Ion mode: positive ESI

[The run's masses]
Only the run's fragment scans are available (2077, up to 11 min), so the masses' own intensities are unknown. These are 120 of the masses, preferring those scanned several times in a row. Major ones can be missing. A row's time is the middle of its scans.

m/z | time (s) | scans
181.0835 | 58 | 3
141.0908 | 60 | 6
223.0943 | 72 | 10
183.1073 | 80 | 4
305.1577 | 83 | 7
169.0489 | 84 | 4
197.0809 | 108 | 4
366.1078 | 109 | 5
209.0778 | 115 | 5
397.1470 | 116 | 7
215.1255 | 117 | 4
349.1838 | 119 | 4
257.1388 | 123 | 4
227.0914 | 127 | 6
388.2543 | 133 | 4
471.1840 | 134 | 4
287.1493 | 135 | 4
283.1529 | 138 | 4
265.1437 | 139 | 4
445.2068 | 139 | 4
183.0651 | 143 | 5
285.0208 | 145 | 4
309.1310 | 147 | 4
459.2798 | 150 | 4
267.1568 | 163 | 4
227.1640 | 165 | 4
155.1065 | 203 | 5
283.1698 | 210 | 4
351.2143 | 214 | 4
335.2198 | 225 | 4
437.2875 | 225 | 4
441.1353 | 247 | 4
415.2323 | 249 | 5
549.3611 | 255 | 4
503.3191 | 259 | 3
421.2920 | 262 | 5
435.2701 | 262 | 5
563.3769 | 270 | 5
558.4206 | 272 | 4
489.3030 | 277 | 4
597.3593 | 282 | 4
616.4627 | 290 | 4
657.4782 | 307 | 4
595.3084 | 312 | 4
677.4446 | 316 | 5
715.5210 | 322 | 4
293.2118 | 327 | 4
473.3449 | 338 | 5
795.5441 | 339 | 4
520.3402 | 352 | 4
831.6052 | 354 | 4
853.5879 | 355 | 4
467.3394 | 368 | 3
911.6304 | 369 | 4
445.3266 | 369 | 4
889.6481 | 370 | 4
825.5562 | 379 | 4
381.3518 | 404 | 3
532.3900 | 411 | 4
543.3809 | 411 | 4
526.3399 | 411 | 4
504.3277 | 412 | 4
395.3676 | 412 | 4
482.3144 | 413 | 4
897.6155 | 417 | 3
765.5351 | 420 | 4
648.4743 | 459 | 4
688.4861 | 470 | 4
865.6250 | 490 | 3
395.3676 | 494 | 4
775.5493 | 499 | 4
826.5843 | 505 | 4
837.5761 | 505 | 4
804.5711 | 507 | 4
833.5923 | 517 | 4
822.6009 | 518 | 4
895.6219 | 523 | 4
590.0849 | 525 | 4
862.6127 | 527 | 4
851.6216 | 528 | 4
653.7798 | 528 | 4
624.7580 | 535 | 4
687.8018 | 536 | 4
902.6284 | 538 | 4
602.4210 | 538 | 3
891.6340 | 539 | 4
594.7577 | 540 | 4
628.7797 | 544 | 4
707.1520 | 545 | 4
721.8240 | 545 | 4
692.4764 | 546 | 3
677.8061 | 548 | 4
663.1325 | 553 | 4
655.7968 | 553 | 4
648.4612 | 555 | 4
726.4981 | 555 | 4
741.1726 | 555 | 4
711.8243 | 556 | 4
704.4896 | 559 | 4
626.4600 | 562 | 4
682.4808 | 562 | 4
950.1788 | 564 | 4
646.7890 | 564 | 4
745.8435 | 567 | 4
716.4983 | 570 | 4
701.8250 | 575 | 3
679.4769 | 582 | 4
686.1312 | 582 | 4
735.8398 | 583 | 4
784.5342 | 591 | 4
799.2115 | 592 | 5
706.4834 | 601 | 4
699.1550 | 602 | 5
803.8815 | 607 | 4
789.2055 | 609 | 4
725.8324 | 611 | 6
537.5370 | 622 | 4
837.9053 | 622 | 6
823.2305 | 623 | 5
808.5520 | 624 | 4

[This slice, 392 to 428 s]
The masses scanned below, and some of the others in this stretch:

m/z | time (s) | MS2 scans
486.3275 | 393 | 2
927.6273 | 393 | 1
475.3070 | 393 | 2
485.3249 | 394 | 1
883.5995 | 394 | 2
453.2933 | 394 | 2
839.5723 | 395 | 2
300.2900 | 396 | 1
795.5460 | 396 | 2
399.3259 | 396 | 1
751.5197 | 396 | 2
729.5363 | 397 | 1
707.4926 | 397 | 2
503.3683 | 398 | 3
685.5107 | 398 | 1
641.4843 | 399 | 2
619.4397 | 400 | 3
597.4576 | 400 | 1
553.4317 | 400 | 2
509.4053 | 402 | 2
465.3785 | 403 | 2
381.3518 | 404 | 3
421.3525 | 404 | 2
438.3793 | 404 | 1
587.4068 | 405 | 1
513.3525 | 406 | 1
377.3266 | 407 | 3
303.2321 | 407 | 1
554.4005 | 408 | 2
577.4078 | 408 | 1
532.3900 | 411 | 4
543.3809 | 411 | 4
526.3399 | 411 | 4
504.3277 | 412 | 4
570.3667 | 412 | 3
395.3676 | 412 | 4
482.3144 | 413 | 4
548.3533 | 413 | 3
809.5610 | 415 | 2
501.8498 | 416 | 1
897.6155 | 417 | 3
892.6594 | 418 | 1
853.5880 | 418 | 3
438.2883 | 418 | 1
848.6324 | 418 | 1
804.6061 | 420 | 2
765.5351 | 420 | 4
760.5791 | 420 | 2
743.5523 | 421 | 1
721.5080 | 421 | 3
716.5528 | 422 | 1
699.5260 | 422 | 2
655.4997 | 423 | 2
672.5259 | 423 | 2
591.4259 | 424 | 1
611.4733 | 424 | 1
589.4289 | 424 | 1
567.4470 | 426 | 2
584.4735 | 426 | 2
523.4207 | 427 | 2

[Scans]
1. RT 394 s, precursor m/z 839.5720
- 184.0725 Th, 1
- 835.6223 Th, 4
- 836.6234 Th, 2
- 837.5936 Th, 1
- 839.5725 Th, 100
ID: Best ion formula, uncertain: C41H84NaO15+. Another ion of the same compound would help confirm this.

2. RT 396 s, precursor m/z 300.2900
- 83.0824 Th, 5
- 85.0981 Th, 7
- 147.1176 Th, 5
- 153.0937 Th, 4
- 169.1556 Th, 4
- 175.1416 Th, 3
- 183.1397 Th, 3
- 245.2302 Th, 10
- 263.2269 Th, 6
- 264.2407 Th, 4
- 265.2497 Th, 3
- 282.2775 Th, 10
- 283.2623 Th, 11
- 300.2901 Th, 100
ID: Ion formula C18H38NO2+; adduct and structure open.

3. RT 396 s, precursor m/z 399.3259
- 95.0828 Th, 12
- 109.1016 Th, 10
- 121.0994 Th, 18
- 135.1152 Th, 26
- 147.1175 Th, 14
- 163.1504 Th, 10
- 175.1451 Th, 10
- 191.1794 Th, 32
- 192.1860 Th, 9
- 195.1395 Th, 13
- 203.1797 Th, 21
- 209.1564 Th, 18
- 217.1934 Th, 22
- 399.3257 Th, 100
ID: Best ion formula, uncertain: C27H43O2+. A better scan would help confirm this.

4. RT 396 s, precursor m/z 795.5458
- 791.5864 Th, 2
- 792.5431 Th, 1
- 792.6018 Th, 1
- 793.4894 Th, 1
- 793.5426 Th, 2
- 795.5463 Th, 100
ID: Best ion formula, uncertain: C39H80NaO14+. Another ion of the same compound would help confirm this.

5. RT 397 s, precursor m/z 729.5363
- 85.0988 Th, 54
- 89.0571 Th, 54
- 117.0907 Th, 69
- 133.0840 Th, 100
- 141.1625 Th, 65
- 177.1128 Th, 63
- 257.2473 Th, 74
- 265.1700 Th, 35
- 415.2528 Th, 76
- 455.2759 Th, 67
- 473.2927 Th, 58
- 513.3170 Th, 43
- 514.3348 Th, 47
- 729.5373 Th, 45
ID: Ion C37H77O13+, likely [M+H]+ of C37H76O13; structure open.

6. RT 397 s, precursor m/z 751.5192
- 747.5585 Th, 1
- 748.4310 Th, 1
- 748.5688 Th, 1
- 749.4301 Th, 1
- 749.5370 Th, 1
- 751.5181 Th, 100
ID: Elutes with scan 5, and the two masses fit one molecule, C37H76O13, as [M+H]+ there and [M+Na]+ here. That would make the ion C37H76NaO13+.

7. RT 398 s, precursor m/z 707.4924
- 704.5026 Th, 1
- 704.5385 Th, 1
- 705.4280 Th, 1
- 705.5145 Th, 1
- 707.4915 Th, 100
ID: Best ion formula, uncertain: C35H72NaO12+. Another ion of the same compound would help confirm this.

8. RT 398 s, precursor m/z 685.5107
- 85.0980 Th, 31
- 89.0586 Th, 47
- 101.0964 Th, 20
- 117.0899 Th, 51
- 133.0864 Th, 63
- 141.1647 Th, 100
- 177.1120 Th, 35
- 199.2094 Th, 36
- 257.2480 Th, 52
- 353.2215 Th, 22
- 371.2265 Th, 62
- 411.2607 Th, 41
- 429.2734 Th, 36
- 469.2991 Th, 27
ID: Best ion formula, uncertain: C35H73O12+. A better scan would help confirm this.

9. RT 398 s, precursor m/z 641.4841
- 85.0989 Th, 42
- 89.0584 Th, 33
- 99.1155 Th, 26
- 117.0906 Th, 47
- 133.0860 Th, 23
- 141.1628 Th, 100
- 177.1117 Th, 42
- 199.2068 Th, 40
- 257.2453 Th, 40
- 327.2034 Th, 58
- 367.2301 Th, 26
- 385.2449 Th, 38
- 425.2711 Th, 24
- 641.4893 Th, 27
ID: Best ion formula, uncertain: C33H69O11+. A better scan would help confirm this.

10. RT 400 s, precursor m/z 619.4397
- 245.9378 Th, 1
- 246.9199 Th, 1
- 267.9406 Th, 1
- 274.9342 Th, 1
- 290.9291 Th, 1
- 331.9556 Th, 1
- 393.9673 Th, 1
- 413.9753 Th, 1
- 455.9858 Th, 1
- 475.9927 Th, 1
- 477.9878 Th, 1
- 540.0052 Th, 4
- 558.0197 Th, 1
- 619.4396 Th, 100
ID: Ion formula C31H64NaO10+; adduct and structure open. Another ion of the same compound would help confirm this.

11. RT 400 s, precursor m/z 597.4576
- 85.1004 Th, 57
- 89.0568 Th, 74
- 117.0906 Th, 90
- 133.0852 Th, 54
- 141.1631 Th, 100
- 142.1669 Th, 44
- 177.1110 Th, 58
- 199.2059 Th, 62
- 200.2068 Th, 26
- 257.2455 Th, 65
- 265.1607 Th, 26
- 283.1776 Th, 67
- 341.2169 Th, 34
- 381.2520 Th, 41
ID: Likely CCCCCCCCCCOCC(C)OCC(C)OCC(C)OCCOCCOCCOCCOCCOCCO or a close isomer (C31H64O10, [M+H]+). Estimated probability 0.71. Class: Organooxygen compounds.
Peak formulas, by exact mass: 85.1004 C6H13+ | 117.0906 C6H13O2+ | 133.0852 C6H13O3+ | 141.1631 C10H21+ | 177.1110 C8H17O4+ | 199.2059 C13H27O+ | 341.2169 C15H33O8+

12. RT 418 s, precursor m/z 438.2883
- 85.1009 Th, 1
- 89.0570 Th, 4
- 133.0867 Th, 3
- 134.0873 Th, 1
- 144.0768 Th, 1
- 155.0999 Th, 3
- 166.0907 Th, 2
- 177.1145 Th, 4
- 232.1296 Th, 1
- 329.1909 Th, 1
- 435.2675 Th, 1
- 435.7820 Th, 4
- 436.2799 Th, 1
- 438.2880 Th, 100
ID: Small ions: 85.1009 C6H13+.

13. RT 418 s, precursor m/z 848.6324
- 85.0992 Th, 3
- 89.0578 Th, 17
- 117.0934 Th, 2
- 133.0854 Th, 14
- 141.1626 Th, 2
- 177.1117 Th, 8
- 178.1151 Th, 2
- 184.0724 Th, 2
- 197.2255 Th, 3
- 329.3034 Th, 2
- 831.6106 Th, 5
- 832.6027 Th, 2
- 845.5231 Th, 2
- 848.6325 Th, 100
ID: Best ion formula, uncertain: C42H90NO15+. A better scan would help confirm this.

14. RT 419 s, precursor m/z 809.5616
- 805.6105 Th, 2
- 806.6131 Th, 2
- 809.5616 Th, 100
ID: Best ion formula, uncertain: C40H82NaO14+. Another ion of the same compound would help confirm this.

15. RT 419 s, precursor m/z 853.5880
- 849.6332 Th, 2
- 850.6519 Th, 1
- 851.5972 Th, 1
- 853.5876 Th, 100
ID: Best ion formula, uncertain: C42H86NaO15+. Another ion of the same compound would help confirm this.

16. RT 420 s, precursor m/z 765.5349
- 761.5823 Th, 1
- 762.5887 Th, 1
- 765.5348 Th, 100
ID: Best ion formula, uncertain: C38H78NaO13+. Another ion of the same compound would help confirm this.

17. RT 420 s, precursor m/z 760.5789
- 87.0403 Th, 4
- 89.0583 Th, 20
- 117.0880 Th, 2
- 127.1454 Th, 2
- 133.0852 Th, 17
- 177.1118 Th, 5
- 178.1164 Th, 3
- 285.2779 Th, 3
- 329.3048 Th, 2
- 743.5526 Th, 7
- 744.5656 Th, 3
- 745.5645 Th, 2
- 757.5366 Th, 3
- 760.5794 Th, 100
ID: Best ion formula, uncertain: C38H82NO13+. A better scan would help confirm this.

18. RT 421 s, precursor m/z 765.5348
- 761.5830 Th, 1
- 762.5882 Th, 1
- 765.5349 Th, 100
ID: Best ion formula, uncertain: C38H78NaO13+. Another ion of the same compound would help confirm this.

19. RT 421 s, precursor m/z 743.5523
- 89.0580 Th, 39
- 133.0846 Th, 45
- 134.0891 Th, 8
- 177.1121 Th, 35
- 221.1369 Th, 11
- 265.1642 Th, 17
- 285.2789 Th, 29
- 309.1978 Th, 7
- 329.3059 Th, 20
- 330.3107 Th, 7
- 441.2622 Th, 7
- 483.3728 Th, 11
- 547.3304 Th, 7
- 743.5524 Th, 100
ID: Best ion formula, uncertain: C38H79O13+. A better scan would help confirm this.

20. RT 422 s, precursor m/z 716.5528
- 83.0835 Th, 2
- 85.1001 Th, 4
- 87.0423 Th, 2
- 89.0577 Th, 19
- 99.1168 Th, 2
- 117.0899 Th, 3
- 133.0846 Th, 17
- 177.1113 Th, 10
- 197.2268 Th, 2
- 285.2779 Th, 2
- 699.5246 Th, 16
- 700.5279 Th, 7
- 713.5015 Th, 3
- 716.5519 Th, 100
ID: Best ion formula, uncertain: C36H78NO12+. A better scan would help confirm this.

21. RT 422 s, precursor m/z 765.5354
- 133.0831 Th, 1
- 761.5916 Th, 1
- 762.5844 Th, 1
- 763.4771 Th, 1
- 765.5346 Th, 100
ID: Best ion formula, uncertain: C38H78NaO13+. Another ion of the same compound would help confirm this.

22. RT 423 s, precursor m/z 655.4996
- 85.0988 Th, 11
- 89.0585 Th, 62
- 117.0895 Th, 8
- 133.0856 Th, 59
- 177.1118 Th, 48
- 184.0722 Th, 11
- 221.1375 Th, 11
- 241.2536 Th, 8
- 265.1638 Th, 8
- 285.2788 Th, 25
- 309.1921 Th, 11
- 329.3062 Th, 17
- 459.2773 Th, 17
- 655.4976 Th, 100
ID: Best ion formula, uncertain: C34H71O11+. Estimated probability 0.80. Class: Organooxygen compounds. A better scan would help confirm this.
Possible structures for C34H70O11 [M+H]+ (probability): CCCCCCCCCCCCCCOCCOCCOCCOCCOCCOCCOCCOCCOCCOCCO (0.27) | something else (0.73)
Peak formulas, by exact mass: 133.0856 C6H13O3+ | 177.1118 C8H17O4+ | 221.1375 C10H21O5+ | 265.1638 C12H25O6+ | 285.2788 C18H37O2+ | 459.2773 C20H43O11+ (C14H28 lost) | 655.4976 C34H71O11+ precursor

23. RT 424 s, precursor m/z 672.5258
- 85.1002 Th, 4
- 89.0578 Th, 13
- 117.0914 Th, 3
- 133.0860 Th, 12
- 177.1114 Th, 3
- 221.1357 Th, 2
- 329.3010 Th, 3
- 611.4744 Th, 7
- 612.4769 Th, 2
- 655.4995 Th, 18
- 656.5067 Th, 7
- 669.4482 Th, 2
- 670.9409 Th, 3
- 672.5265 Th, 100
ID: Best ion formula, uncertain: C34H74NO11+. A better scan would help confirm this. Estimated probability 0.79.
Possible structures for C34H70O11 [M+NH4]+ (probability): CCCCCCCCCCCCCCOCCOCCOCCOCCOCCOCCOCCOCCOCCOCCO (0.15) | something else (0.85)
Peak formulas, by exact mass: 85.1002 C6H13+ | 117.0914 C6H13O2+ | 133.0860 C6H13O3+ | 177.1114 C8H17O4+ | 611.4744 C32H67O10+ (C2H7NO lost) | 655.4995 C34H71O11+ (NH3 lost) | 672.5265 C34H74NO11+ precursor

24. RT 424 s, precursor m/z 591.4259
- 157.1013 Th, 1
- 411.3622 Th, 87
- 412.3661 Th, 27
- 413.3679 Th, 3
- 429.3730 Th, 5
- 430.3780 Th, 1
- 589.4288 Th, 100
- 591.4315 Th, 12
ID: Ion C35H59O7+, likely [M+H]+ of C35H58O7; structure open.

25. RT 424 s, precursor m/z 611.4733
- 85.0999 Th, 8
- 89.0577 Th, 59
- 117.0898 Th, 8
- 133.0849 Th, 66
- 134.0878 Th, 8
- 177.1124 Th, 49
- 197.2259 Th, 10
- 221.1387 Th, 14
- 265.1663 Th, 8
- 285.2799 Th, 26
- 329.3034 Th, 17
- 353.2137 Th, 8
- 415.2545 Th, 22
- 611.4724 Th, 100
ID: Likely CCCCCCCCCCCCCCOCCOCCOCCOCCOCCOCCOCCOCCOCCO or a close isomer (C32H66O10, [M+H]+). Estimated probability 0.72. Class: Organooxygen compounds.
Peak formulas, by exact mass: 117.0898 C6H13O2+ | 133.0849 C6H13O3+ | 177.1124 C8H17O4+ | 197.2259 C14H29+ | 221.1387 C10H21O5+ | 329.3034 C20H41O3+ | 415.2545 C18H39O10+ (C14H28 lost) | 611.4724 C32H67O10+ precursor

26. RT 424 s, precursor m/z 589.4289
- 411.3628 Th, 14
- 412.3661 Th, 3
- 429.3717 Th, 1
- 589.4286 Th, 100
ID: Best ion formula, uncertain: C30H62NaO9+. Another ion of the same compound would help confirm this.

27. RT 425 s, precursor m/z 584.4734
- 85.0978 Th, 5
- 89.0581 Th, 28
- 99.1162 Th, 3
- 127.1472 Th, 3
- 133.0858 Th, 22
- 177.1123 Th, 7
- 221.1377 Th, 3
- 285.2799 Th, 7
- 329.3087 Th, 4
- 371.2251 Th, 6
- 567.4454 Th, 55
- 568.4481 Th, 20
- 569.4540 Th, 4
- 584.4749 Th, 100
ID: Tentatively CCCCCCCCCCCCCCOCCOCCOCCOCCOCCOCCOCCOCCO or a related isomer (C30H62O9, [M+NH4]+). Estimated probability 0.51. Class: Organooxygen compounds.
Peak formulas, by exact mass: 99.1162 C7H15+ | 127.1472 C9H19+ | 133.0858 C6H13O3+ | 177.1123 C8H17O4+ | 221.1377 C10H21O5+ | 567.4454 C30H63O9+ (NH3 lost) | 584.4749 C30H66NO9+ precursor

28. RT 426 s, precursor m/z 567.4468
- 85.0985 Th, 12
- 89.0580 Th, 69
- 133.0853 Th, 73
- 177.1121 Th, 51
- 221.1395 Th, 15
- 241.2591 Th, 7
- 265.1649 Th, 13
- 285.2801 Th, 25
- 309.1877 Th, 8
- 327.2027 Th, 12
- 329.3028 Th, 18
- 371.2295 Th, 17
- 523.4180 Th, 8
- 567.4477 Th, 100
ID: Comes out with scan 27, and the two masses fit one molecule, C30H62O9, as [M+NH4]+ there and [M+H]+ here. So this ion is probably C30H63O9+.

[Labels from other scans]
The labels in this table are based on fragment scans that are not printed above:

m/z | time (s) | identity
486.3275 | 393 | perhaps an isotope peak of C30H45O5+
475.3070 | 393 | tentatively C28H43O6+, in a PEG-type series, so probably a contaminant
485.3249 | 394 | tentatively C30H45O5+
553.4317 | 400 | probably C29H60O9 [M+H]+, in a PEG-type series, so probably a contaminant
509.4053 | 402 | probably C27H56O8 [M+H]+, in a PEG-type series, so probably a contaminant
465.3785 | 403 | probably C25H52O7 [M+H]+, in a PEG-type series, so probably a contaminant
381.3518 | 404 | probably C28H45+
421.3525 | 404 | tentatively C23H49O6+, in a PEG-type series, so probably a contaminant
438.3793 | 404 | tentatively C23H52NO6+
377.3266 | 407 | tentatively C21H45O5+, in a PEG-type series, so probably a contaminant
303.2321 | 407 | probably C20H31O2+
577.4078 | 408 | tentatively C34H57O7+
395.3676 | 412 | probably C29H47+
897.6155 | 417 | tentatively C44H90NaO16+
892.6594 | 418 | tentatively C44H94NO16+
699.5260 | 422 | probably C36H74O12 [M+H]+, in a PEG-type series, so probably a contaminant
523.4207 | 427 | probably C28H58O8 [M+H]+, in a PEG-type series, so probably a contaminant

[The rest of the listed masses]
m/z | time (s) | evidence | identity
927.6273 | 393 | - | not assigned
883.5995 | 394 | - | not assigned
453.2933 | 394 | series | likely a PEG-type polymer or detergent, one of a series with steps of C2H4O
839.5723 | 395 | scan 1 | tentatively C41H84NaO15+
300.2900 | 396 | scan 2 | probably C18H38NO2+
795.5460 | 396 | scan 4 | tentatively C39H80NaO14+
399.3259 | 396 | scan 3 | tentatively C27H43O2+
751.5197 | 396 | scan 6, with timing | probably [M+Na]+ of the molecule that gives 729.5363 (C37H76O13), in a PEG-type series, so probably a contaminant
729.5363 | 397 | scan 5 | probably C37H76O13 [M+H]+, in a PEG-type series, so probably a contaminant
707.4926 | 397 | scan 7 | tentatively C35H72NaO12+
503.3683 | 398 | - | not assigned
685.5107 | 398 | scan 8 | tentatively C35H73O12+, in a PEG-type series, so probably a contaminant
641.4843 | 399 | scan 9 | tentatively C33H69O11+, in a PEG-type series, so probably a contaminant
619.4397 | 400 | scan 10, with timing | probably [M+Na]+ of the molecule that gives 597.4576 (C31H64O10), usually a lab contaminant
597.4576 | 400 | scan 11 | likely CCCCCCCCCCOCC(C)OCC(C)OCC(C)OCCOCCOCCOCCOCCOCCO or an isomer, C31H64O10 [M+H]+, usually a lab contaminant
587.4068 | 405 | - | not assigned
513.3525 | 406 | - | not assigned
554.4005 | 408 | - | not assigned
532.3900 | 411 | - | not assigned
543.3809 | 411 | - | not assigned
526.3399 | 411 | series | likely a PEG-type polymer or detergent, one of a series with steps of C2H4O
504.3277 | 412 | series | likely a PEG-type polymer or detergent, one of a series with steps of C2H4O
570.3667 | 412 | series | likely a PEG-type polymer or detergent, one of a series with steps of C2H4O
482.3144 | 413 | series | likely a PEG-type polymer or detergent, one of a series with steps of C2H4O
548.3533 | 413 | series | likely a PEG-type polymer or detergent, one of a series with steps of C2H4O
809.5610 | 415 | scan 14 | tentatively C40H82NaO14+
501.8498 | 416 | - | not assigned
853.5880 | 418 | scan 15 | tentatively C42H86NaO15+
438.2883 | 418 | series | likely a PEG-type polymer or detergent, one of a series with steps of C2H4O
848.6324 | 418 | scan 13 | tentatively C42H90NO15+
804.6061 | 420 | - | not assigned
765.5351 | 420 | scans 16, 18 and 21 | tentatively C38H78NaO13+
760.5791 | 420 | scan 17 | tentatively C38H82NO13+
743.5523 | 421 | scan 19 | tentatively C38H79O13+, in a PEG-type series, so probably a contaminant
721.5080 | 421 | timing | probably [M+Na]+ of the molecule that gives 699.5260 (C36H74O12), in a PEG-type series, so probably a contaminant
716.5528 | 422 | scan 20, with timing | probably [M+NH4]+ of the molecule that gives 699.5260 (C36H74O12), in a PEG-type series, so probably a contaminant
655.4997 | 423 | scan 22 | tentatively C34H71O11+, in a PEG-type series, so probably a contaminant
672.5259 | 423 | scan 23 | tentatively C34H74NO11+
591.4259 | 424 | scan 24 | probably C35H58O7 [M+H]+
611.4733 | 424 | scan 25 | likely CCCCCCCCCCCCCCOCCOCCOCCOCCOCCOCCOCCOCCOCCO or an isomer, C32H66O10 [M+H]+, usually a lab contaminant
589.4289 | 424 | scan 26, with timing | probably [M+Na]+ of the molecule that gives 584.4735 (tentatively CCCCCCCCCCCCCCOCCOCCOCCOCCOCCOCCOCCOCCO or an isomer), usually a lab contaminant
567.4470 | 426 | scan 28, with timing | probably [M+H]+ of the molecule that gives 584.4735 (tentatively CCCCCCCCCCCCCCOCCOCCOCCOCCOCCOCCOCCOCCO or an isomer), usually a lab contaminant
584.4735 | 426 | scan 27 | tentatively CCCCCCCCCCCCCCOCCOCCOCCOCCOCCOCCOCCOCCO or an isomer, C30H62O9 [M+NH4]+, usually a lab contaminant

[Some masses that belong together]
- At 397 s, 2 masses probably come from one molecule, C37H76O13, in a PEG-type series, so probably a contaminant: 729.5363 [M+H]+ and 751.5197 [M+Na]+.
- At 400 s, 2 masses probably come from one molecule, likely CCCCCCCCCCOCC(C)OCC(C)OCC(C)OCCOCCOCCOCCOCCOCCO or an isomer (C31H64O10), usually a lab contaminant: 597.4576 [M+H]+ and 619.4397 [M+Na]+.
- At 422 s, 3 masses probably come from one molecule, C36H74O12, in a PEG-type series, so probably a contaminant: 699.5260 [M+H]+, 721.5080 [M+Na]+ and 716.5528 [M+NH4]+.
- At 426 s, 3 masses probably come from one molecule, tentatively CCCCCCCCCCCCCCOCCOCCOCCOCCOCCOCCOCCOCCO or an isomer (C30H62O9), usually a lab contaminant: 584.4735 [M+NH4]+, 567.4470 [M+H]+ and 589.4289 [M+Na]+.